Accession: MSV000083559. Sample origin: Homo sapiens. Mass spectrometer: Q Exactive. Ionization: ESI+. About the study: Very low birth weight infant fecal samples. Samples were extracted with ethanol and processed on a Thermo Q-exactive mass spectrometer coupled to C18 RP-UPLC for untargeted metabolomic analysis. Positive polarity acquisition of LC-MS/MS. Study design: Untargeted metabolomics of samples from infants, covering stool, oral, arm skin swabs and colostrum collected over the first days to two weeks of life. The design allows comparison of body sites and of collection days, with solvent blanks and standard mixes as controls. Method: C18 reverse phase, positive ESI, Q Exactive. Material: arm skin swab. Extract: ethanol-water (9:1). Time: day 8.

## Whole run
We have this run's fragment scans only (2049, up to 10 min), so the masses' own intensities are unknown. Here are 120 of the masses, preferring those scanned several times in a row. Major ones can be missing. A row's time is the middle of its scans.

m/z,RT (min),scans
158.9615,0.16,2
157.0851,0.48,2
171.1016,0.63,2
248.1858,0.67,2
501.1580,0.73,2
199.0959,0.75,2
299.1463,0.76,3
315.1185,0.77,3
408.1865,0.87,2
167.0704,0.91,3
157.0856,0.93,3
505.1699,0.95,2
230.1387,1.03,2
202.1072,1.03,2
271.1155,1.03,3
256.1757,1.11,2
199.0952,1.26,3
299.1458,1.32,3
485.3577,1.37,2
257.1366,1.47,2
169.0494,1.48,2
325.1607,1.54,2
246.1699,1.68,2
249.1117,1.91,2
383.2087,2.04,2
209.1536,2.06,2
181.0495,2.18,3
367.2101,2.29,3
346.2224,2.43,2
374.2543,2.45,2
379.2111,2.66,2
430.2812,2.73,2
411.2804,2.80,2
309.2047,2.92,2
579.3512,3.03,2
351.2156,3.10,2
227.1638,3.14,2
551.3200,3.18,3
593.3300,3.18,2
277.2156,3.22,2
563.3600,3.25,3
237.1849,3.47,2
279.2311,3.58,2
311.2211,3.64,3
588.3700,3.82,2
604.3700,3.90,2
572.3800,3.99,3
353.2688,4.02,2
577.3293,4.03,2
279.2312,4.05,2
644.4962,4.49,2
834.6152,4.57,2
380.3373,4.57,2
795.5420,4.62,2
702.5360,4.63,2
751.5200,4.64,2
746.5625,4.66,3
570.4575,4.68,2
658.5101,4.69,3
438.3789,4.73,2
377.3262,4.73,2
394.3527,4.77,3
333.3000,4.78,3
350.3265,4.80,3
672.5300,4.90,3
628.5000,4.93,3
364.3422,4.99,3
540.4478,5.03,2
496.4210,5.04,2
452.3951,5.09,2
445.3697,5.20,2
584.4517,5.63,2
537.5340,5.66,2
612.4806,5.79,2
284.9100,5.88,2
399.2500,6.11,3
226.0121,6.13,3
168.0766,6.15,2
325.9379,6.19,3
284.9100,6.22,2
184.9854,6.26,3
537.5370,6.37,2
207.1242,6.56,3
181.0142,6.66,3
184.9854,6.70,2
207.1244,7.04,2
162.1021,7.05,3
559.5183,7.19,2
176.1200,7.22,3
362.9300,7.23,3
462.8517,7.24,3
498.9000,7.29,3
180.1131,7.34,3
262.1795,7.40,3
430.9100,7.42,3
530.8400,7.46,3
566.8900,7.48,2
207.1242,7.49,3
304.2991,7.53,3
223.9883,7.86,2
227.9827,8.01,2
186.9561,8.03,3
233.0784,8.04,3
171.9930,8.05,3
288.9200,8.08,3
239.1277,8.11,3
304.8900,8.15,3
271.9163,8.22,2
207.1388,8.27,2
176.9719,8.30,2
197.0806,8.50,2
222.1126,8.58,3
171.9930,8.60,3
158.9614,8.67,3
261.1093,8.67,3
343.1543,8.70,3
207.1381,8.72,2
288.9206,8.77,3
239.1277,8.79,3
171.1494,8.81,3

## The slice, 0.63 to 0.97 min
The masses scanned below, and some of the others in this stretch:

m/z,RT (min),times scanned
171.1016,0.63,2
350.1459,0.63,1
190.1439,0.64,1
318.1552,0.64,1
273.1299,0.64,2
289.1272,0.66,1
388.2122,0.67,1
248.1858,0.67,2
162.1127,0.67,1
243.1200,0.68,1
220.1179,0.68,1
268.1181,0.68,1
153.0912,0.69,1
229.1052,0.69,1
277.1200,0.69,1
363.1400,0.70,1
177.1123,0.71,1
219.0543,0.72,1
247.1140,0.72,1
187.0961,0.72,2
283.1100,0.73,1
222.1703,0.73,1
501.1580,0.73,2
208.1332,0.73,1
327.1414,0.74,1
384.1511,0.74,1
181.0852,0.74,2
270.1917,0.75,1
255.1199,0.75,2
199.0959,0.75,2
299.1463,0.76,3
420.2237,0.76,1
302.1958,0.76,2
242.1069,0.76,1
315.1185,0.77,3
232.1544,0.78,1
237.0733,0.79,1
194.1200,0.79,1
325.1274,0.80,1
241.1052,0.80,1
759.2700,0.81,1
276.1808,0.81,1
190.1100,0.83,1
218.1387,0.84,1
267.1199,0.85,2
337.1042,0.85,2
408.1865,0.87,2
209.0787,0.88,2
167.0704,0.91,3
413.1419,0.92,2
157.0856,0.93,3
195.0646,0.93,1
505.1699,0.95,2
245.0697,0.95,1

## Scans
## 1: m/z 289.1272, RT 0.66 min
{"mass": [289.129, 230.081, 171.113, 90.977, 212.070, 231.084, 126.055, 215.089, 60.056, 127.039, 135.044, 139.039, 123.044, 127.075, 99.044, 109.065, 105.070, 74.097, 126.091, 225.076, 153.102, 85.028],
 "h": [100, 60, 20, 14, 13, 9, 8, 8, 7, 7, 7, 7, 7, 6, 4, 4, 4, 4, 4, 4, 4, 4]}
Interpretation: Ion formula probably C14H17N4O3+. A better scan would help confirm this. Confidence 0.72.
Candidates for C14H16N4O3 [M+H]+, with the chance of each:
Piromidic acid, CCn1cc(C(=O)O)c(=O)c2cnc(N3CCCC3)nc21: 22%
not listed: 78%
Annotated peaks:
m/z 74.097 C4H12N+
m/z 85.028 C4H5O2+
m/z 99.044 C5H7O2+
m/z 105.070 C8H9+
m/z 109.065 C7H9O+
m/z 123.044 C7H7O2+
m/z 126.055 C6H8NO2+
m/z 126.091 C7H12NO+
m/z 127.039 C6H7O3+
m/z 127.075 C7H11O2+
m/z 135.044 C8H7O2+
m/z 139.039 C7H7O3+
m/z 153.102 C8H13N2O+
m/z 212.070 C13H10NO2+ (CH7N3O lost)
m/z 225.076 C12H9N4O+
m/z 230.081 C13H12NO3+ (CH5N3 lost)
m/z 289.129 precursor

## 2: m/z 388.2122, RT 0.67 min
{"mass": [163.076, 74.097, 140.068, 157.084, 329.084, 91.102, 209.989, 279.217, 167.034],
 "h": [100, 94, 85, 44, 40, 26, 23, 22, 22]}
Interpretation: Ion formula probably C22H30NO5+. A better scan would help confirm this.

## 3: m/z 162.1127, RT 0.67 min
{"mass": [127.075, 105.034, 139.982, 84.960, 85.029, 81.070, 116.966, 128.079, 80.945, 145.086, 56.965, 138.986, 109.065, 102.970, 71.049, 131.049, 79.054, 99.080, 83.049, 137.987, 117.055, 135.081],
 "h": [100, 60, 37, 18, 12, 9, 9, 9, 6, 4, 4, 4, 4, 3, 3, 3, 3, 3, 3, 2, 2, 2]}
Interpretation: Ion C7H16NO3+, likely [M+NH4]+ of C7H12O3; structure open. Some main peaks are unassigned, so the spectrum may be mixed.

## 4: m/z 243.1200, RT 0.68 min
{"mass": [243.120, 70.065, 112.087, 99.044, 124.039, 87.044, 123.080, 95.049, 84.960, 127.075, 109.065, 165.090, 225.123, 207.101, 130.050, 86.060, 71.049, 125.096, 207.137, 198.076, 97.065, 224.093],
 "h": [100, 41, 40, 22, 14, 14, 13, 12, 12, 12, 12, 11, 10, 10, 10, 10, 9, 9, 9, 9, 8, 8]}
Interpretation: Low-mass fragments fit 87.044 C4H7O2+, 86.060 C4H8NO+, 70.065 C4H8N+.

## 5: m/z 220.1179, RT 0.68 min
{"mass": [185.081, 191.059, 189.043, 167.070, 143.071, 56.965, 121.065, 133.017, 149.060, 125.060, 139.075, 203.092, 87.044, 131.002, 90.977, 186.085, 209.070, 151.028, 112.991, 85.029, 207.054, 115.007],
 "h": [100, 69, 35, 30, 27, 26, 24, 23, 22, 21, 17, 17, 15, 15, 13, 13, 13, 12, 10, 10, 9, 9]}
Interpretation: Ion C9H18NO5+, likely [M+NH4]+ of C9H14O5; structure open. Confidence 0.77.
Annotated peaks:
m/z 85.029 C4H5O2+
m/z 87.044 C4H7O2+
m/z 121.065 C8H9O+
m/z 125.060 C7H9O2+
m/z 139.075 C8H11O2+
m/z 143.071 C7H11O3+ (C2H7NO2 lost)
m/z 149.060 C9H9O2+
m/z 167.070 C9H11O3+ (2 H2O + NH3 lost)
m/z 185.081 C9H13O4+ (H2O + NH3 lost)
m/z 203.092 C9H15O5+ (NH3 lost)

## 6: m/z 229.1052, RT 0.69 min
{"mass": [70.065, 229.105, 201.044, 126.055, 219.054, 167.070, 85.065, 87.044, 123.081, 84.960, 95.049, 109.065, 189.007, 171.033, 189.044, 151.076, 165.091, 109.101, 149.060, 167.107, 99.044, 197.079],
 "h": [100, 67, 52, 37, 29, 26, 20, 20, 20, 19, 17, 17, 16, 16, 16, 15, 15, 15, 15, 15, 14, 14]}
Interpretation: Precursor loses CH4O to 197.079. Low-mass fragments fit 109.101 C8H13+, 87.044 C4H7O2+, 70.065 C4H8N+.

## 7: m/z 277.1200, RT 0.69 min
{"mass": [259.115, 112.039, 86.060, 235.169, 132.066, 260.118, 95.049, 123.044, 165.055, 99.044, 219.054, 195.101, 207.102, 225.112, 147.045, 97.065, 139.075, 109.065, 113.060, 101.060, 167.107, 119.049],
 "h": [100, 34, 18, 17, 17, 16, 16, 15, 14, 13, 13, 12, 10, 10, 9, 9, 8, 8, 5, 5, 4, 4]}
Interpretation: Low-mass fragments fit 132.066 C5H10NO3+, 112.039 C5H6NO2+, 86.060 C4H8NO+.

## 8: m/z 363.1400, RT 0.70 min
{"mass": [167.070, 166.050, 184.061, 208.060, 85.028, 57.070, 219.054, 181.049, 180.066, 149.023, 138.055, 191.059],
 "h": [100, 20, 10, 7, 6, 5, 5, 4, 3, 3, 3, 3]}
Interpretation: Tentatively hexaethylene glycol monophosphate, O=P(O)(O)OCCOCCOCCOCCOCCOCCO (C12H27O10P, [M+H]+). Confidence 0.55. Class: Organic phosphoric acids and derivatives. A better scan would help confirm this.
Candidates for C12H27O10P [M+H]+, with the chance of each:
hexaethylene glycol monophosphate, O=P(O)(O)OCCOCCOCCOCCOCCOCCO: 55%
bis[2-[2-(2-hydroxyethoxy)ethoxy]ethyl] hydrogen phosphate, O=P(O)(OCCOCCOCCO)OCCOCCOCCO: 9%
not listed: 36%
Annotated peaks:
m/z 57.070 C4H9+
m/z 85.028 C4H5O2+
m/z 167.070 C9H11O3+

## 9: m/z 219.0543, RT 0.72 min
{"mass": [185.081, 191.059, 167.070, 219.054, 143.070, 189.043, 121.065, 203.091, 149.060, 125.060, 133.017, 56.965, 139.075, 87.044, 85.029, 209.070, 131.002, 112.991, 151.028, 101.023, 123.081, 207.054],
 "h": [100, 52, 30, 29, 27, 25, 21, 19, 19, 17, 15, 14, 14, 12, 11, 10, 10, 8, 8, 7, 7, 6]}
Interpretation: Reads as calcium adduct ion (CaC7H15O5+). A better scan would help confirm this. Confidence 0.95.

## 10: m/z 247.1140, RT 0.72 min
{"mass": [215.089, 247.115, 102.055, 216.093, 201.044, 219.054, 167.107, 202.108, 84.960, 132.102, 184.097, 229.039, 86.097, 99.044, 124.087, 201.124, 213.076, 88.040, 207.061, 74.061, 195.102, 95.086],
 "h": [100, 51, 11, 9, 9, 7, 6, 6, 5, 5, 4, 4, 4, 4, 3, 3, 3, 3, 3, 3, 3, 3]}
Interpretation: Ion formula probably C9H20NaO6+. A better scan would help confirm this. Confidence 0.76.
Annotated peaks:
m/z 215.089 C8H16NaO5+ (CH4O lost)
m/z 247.115 precursor

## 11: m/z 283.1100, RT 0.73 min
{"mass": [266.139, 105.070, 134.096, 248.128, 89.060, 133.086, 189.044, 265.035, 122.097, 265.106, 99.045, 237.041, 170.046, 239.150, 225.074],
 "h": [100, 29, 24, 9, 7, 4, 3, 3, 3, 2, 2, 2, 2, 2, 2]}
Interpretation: Low-mass fragments fit 134.096 C9H12N+, 105.070 C8H9+, 89.060 C4H9O2+.

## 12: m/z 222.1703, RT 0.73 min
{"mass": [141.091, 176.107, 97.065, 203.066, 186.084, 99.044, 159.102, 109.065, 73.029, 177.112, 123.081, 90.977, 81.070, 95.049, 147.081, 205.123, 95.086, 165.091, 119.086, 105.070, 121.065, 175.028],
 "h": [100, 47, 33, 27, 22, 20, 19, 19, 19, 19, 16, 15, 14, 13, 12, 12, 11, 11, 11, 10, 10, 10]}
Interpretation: Ion C10H24NO4+, likely [M+NH4]+ of C10H20O4; structure open. Confidence 0.77.
Annotated peaks:
m/z 73.029 C3H5O2+
m/z 81.070 C6H9+
m/z 95.049 C6H7O+
m/z 95.086 C7H11+
m/z 97.065 C6H9O+
m/z 99.044 C5H7O2+
m/z 105.070 C8H9+
m/z 109.065 C7H9O+
m/z 119.086 C9H11+
m/z 121.065 C8H9O+
m/z 141.091 C8H13O2+
m/z 159.102 C8H15O3+

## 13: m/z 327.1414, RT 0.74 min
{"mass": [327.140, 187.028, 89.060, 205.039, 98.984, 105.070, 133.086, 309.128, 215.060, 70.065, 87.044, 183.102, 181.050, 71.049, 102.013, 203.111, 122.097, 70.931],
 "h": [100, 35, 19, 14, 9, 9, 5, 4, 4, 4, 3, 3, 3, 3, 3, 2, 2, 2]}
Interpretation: Low-mass fragments fit 122.097 C8H12N+, 105.070 C8H9+, 89.060 C4H9O2+, 87.044 C4H7O2+, 70.065 C4H8N+.

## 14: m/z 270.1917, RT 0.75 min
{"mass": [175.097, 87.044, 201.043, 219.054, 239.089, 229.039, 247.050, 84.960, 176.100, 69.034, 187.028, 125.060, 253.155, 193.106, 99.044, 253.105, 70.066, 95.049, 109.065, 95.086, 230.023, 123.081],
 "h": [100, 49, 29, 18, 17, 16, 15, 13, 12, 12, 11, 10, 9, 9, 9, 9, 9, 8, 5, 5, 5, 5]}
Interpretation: Ion formula probably C11H28NO6+. Confidence 0.51.
Annotated peaks:
m/z 69.034 C4H5O+
m/z 87.044 C4H7O2+
m/z 95.049 C6H7O+
m/z 95.086 C7H11+
m/z 99.044 C5H7O2+
m/z 109.065 C7H9O+
m/z 125.060 C7H9O2+
m/z 175.097 C8H15O4+
m/z 193.106 C8H17O5+

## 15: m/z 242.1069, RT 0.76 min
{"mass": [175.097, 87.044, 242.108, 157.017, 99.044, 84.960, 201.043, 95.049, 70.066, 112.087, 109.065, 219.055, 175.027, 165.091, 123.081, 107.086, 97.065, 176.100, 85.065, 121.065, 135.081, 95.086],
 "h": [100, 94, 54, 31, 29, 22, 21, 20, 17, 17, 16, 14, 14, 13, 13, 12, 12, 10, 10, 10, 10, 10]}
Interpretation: Low-mass fragments fit 109.065 C7H9O+, 107.086 C8H11+, 95.086 C7H11+, 70.066 C4H8N+. Formula candidates: C8H20NO5S+ 0.22.

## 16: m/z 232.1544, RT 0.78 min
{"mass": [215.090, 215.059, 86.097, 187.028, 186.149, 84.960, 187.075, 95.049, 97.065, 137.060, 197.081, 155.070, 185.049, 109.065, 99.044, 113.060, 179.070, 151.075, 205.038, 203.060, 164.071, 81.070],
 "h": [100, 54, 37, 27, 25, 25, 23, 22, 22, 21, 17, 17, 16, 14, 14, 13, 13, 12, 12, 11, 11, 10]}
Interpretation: Ion formula probably C11H22NO4+. Some main peaks are unassigned, so the spectrum may be mixed.

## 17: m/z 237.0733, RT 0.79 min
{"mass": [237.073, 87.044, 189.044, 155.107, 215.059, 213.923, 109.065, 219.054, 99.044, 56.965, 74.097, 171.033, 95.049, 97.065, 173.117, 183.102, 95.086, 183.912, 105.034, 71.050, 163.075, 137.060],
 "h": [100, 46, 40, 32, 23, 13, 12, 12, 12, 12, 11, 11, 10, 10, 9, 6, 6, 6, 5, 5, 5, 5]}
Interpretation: Ion formula probably C10H14NaO5+. A better scan would help confirm this.

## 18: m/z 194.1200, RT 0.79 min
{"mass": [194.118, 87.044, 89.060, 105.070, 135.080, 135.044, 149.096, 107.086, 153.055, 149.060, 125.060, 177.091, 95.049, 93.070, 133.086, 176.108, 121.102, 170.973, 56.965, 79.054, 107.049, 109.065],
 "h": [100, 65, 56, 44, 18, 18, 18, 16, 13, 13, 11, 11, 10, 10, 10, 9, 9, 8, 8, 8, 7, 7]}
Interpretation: Ion C11H16NO2+, likely [M+H]+ of C11H15NO2; structure open. Confidence 0.83.
Annotated peaks:
m/z 79.054 C6H7+
m/z 87.044 C4H7O2+
m/z 93.070 C7H9+
m/z 95.049 C6H7O+ (C5H9NO lost)
m/z 105.070 C8H9+ (C3H7NO2 lost)
m/z 107.049 C7H7O+ (C4H9NO lost)
m/z 107.086 C8H11+ (C3H5NO2 lost)
m/z 109.065 C7H9O+ (C4H7NO lost)
m/z 125.060 C7H9O2+ (C4H7N lost)
m/z 135.044 C8H7O2+ (C3H9N lost)
m/z 135.080 C9H11O+ (C2H5NO lost)
m/z 149.060 C9H9O2+ (C2H7N lost)
m/z 149.096 C10H13O+ (CH3NO lost)
m/z 176.108 C11H14NO+ (H2O lost)
m/z 177.091 C11H13O2+ (NH3 lost)
m/z 194.118 precursor

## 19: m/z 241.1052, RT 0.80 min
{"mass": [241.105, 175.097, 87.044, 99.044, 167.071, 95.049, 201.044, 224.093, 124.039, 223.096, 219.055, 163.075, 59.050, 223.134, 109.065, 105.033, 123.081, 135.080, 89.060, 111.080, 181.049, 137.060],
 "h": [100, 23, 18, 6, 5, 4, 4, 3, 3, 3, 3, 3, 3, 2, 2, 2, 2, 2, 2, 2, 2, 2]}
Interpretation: Ion C10H18NaO5+, likely [M+Na]+ of C10H18O5; structure open. A better scan would help confirm this. Confidence 0.86.
Annotated peaks:
m/z 59.050 C3H7O+
m/z 87.044 C4H7O2+
m/z 89.060 C4H9O2+
m/z 95.049 C6H7O+
m/z 99.044 C5H7O2+
m/z 105.033 C7H5O+
m/z 109.065 C7H9O+
m/z 111.080 C7H11O+
m/z 135.080 C9H11O+
m/z 137.060 C8H9O2+
m/z 163.075 C10H11O2+
m/z 167.071 C9H11O3+
m/z 175.097 C8H15O4+ (C2H3NaO lost)
m/z 241.105 precursor

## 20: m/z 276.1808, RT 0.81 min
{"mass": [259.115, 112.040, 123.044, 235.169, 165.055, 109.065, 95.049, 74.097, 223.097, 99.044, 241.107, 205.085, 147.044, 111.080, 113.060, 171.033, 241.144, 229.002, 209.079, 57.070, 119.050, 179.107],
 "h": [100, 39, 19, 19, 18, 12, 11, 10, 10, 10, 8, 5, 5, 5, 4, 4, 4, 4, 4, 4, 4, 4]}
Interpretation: Ion formula probably C13H26NO5+. This ion alone may not settle the call. Some main peaks are unassigned, so the spectrum may be mixed.

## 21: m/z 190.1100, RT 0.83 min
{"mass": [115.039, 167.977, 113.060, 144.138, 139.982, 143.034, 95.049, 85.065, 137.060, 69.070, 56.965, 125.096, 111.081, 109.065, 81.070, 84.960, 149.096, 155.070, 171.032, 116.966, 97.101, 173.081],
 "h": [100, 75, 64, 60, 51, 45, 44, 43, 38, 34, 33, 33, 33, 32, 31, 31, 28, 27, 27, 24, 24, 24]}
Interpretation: Low-mass fragments fit 97.101 C7H13+, 81.070 C6H9+, 69.070 C5H9+.

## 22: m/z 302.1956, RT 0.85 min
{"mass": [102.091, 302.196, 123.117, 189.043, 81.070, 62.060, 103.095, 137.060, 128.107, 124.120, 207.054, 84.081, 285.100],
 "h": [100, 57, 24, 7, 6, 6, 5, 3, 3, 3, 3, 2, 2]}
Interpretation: Tentatively CC1(C)CC(OC(=O)CCC(=O)O)CC(C)(C)N1CCO (C15H27NO5, [M+H]+). Confidence 0.64.
Candidates for C15H27NO5 [M+H]+, with the chance of each:
CC1(C)CC(OC(=O)CCC(=O)O)CC(C)(C)N1CCO: 64%
CC1(C)CC(O)CC(C)(C)N1CCOC(=O)CCC(=O)O: 5%
CCON1C(C)(C)CC(OC(=O)CCC(=O)O)CC1(C)C: 4%
CC(O)N1C(C)(C)CC(OC(=O)CCC(=O)O)CC1(C)C: 3%
not listed: 24%
Annotated peaks:
m/z 62.060 C2H8NO+
m/z 81.070 C6H9+
m/z 102.091 C5H12NO+
m/z 123.117 C9H15+
m/z 302.196 precursor

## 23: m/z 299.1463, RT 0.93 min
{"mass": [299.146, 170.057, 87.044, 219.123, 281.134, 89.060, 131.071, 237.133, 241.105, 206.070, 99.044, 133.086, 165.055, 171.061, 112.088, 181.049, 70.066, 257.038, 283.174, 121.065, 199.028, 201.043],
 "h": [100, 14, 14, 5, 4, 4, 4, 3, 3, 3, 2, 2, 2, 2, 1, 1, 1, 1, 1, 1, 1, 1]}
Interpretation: Low-mass fragments fit 121.065 C8H9O+, 89.060 C4H9O2+, 87.044 C4H7O2+, 70.066 C4H8N+. Formula candidates: C13H24NaO6+ 0.10.

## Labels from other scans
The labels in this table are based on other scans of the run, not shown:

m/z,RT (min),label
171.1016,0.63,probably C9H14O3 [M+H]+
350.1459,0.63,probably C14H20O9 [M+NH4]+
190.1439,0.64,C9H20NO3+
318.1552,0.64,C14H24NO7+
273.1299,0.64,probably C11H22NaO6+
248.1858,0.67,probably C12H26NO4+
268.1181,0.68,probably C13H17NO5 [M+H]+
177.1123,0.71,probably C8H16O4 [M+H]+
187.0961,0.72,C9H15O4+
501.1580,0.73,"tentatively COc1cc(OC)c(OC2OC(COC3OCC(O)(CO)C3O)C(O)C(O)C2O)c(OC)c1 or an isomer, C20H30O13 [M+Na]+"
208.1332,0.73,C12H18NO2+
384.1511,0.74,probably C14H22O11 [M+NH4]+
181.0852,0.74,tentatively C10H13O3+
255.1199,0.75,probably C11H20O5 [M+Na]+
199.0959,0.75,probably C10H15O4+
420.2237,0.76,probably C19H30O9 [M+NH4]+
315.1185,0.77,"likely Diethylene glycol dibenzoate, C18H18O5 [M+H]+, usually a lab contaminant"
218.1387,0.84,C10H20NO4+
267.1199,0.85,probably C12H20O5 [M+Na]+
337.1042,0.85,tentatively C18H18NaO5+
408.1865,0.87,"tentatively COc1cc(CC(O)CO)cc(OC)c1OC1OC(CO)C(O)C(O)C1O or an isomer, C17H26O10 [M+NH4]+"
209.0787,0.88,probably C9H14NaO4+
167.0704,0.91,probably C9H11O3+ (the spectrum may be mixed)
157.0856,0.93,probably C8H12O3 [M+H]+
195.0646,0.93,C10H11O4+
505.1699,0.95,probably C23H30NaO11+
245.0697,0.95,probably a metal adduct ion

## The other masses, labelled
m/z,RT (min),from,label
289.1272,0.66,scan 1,tentatively C14H17N4O3+
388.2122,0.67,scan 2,tentatively C22H30NO5+
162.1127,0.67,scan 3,probably C7H12O3 [M+NH4]+ (the spectrum may be mixed)
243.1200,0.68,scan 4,not assigned
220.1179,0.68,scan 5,probably C9H14O5 [M+NH4]+
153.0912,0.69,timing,probably [M+H-H2O]+ of the molecule that gives 171.1016 (C9H14O3)
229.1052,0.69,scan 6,not assigned
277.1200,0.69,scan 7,not assigned
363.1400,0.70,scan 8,"tentatively hexaethylene glycol monophosphate, C12H27O10P [M+H]+, usually a lab contaminant"
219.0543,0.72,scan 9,probably a calcium adduct ion
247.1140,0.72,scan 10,tentatively C9H20NaO6+
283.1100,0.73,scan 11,not assigned
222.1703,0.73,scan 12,probably C10H20O4 [M+NH4]+
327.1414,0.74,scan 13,not assigned
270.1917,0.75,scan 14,tentatively C11H28NO6+
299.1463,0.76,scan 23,not assigned
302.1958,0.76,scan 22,"tentatively CC1(C)CC(OC(=O)CCC(=O)O)CC(C)(C)N1CCO, C15H27NO5 [M+H]+, usually a lab contaminant"
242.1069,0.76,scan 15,not assigned
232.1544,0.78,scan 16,tentatively C11H22NO4+ (the spectrum may be mixed)
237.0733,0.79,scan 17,tentatively C10H14NaO5+
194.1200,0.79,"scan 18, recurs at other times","probably C11H15NO2 [M+H]+ (perhaps background, or a peak's tail)"
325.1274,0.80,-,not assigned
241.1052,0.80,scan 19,probably C10H18O5 [M+Na]+
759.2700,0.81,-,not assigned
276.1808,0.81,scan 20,tentatively C13H26NO5+ (the spectrum may be mixed)
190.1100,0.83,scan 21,not assigned
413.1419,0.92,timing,probably [M+Na]+ of the molecule that gives 408.1865 (tentatively COc1cc(CC(O)CO)cc(OC)c1OC1OC(CO)C(O)C(O)C1O or an isomer)

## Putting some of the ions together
- At 0.63 min, 2 masses probably come from one molecule, C9H14O3: 171.1016 [M+H]+ and 153.0912 [M+H-H2O]+.
- At 0.87 min, 2 masses probably come from one molecule, tentatively COc1cc(CC(O)CO)cc(OC)c1OC1OC(CO)C(O)C(O)C1O or an isomer (C17H26O10): 408.1865 [M+NH4]+ and 413.1419 [M+Na]+.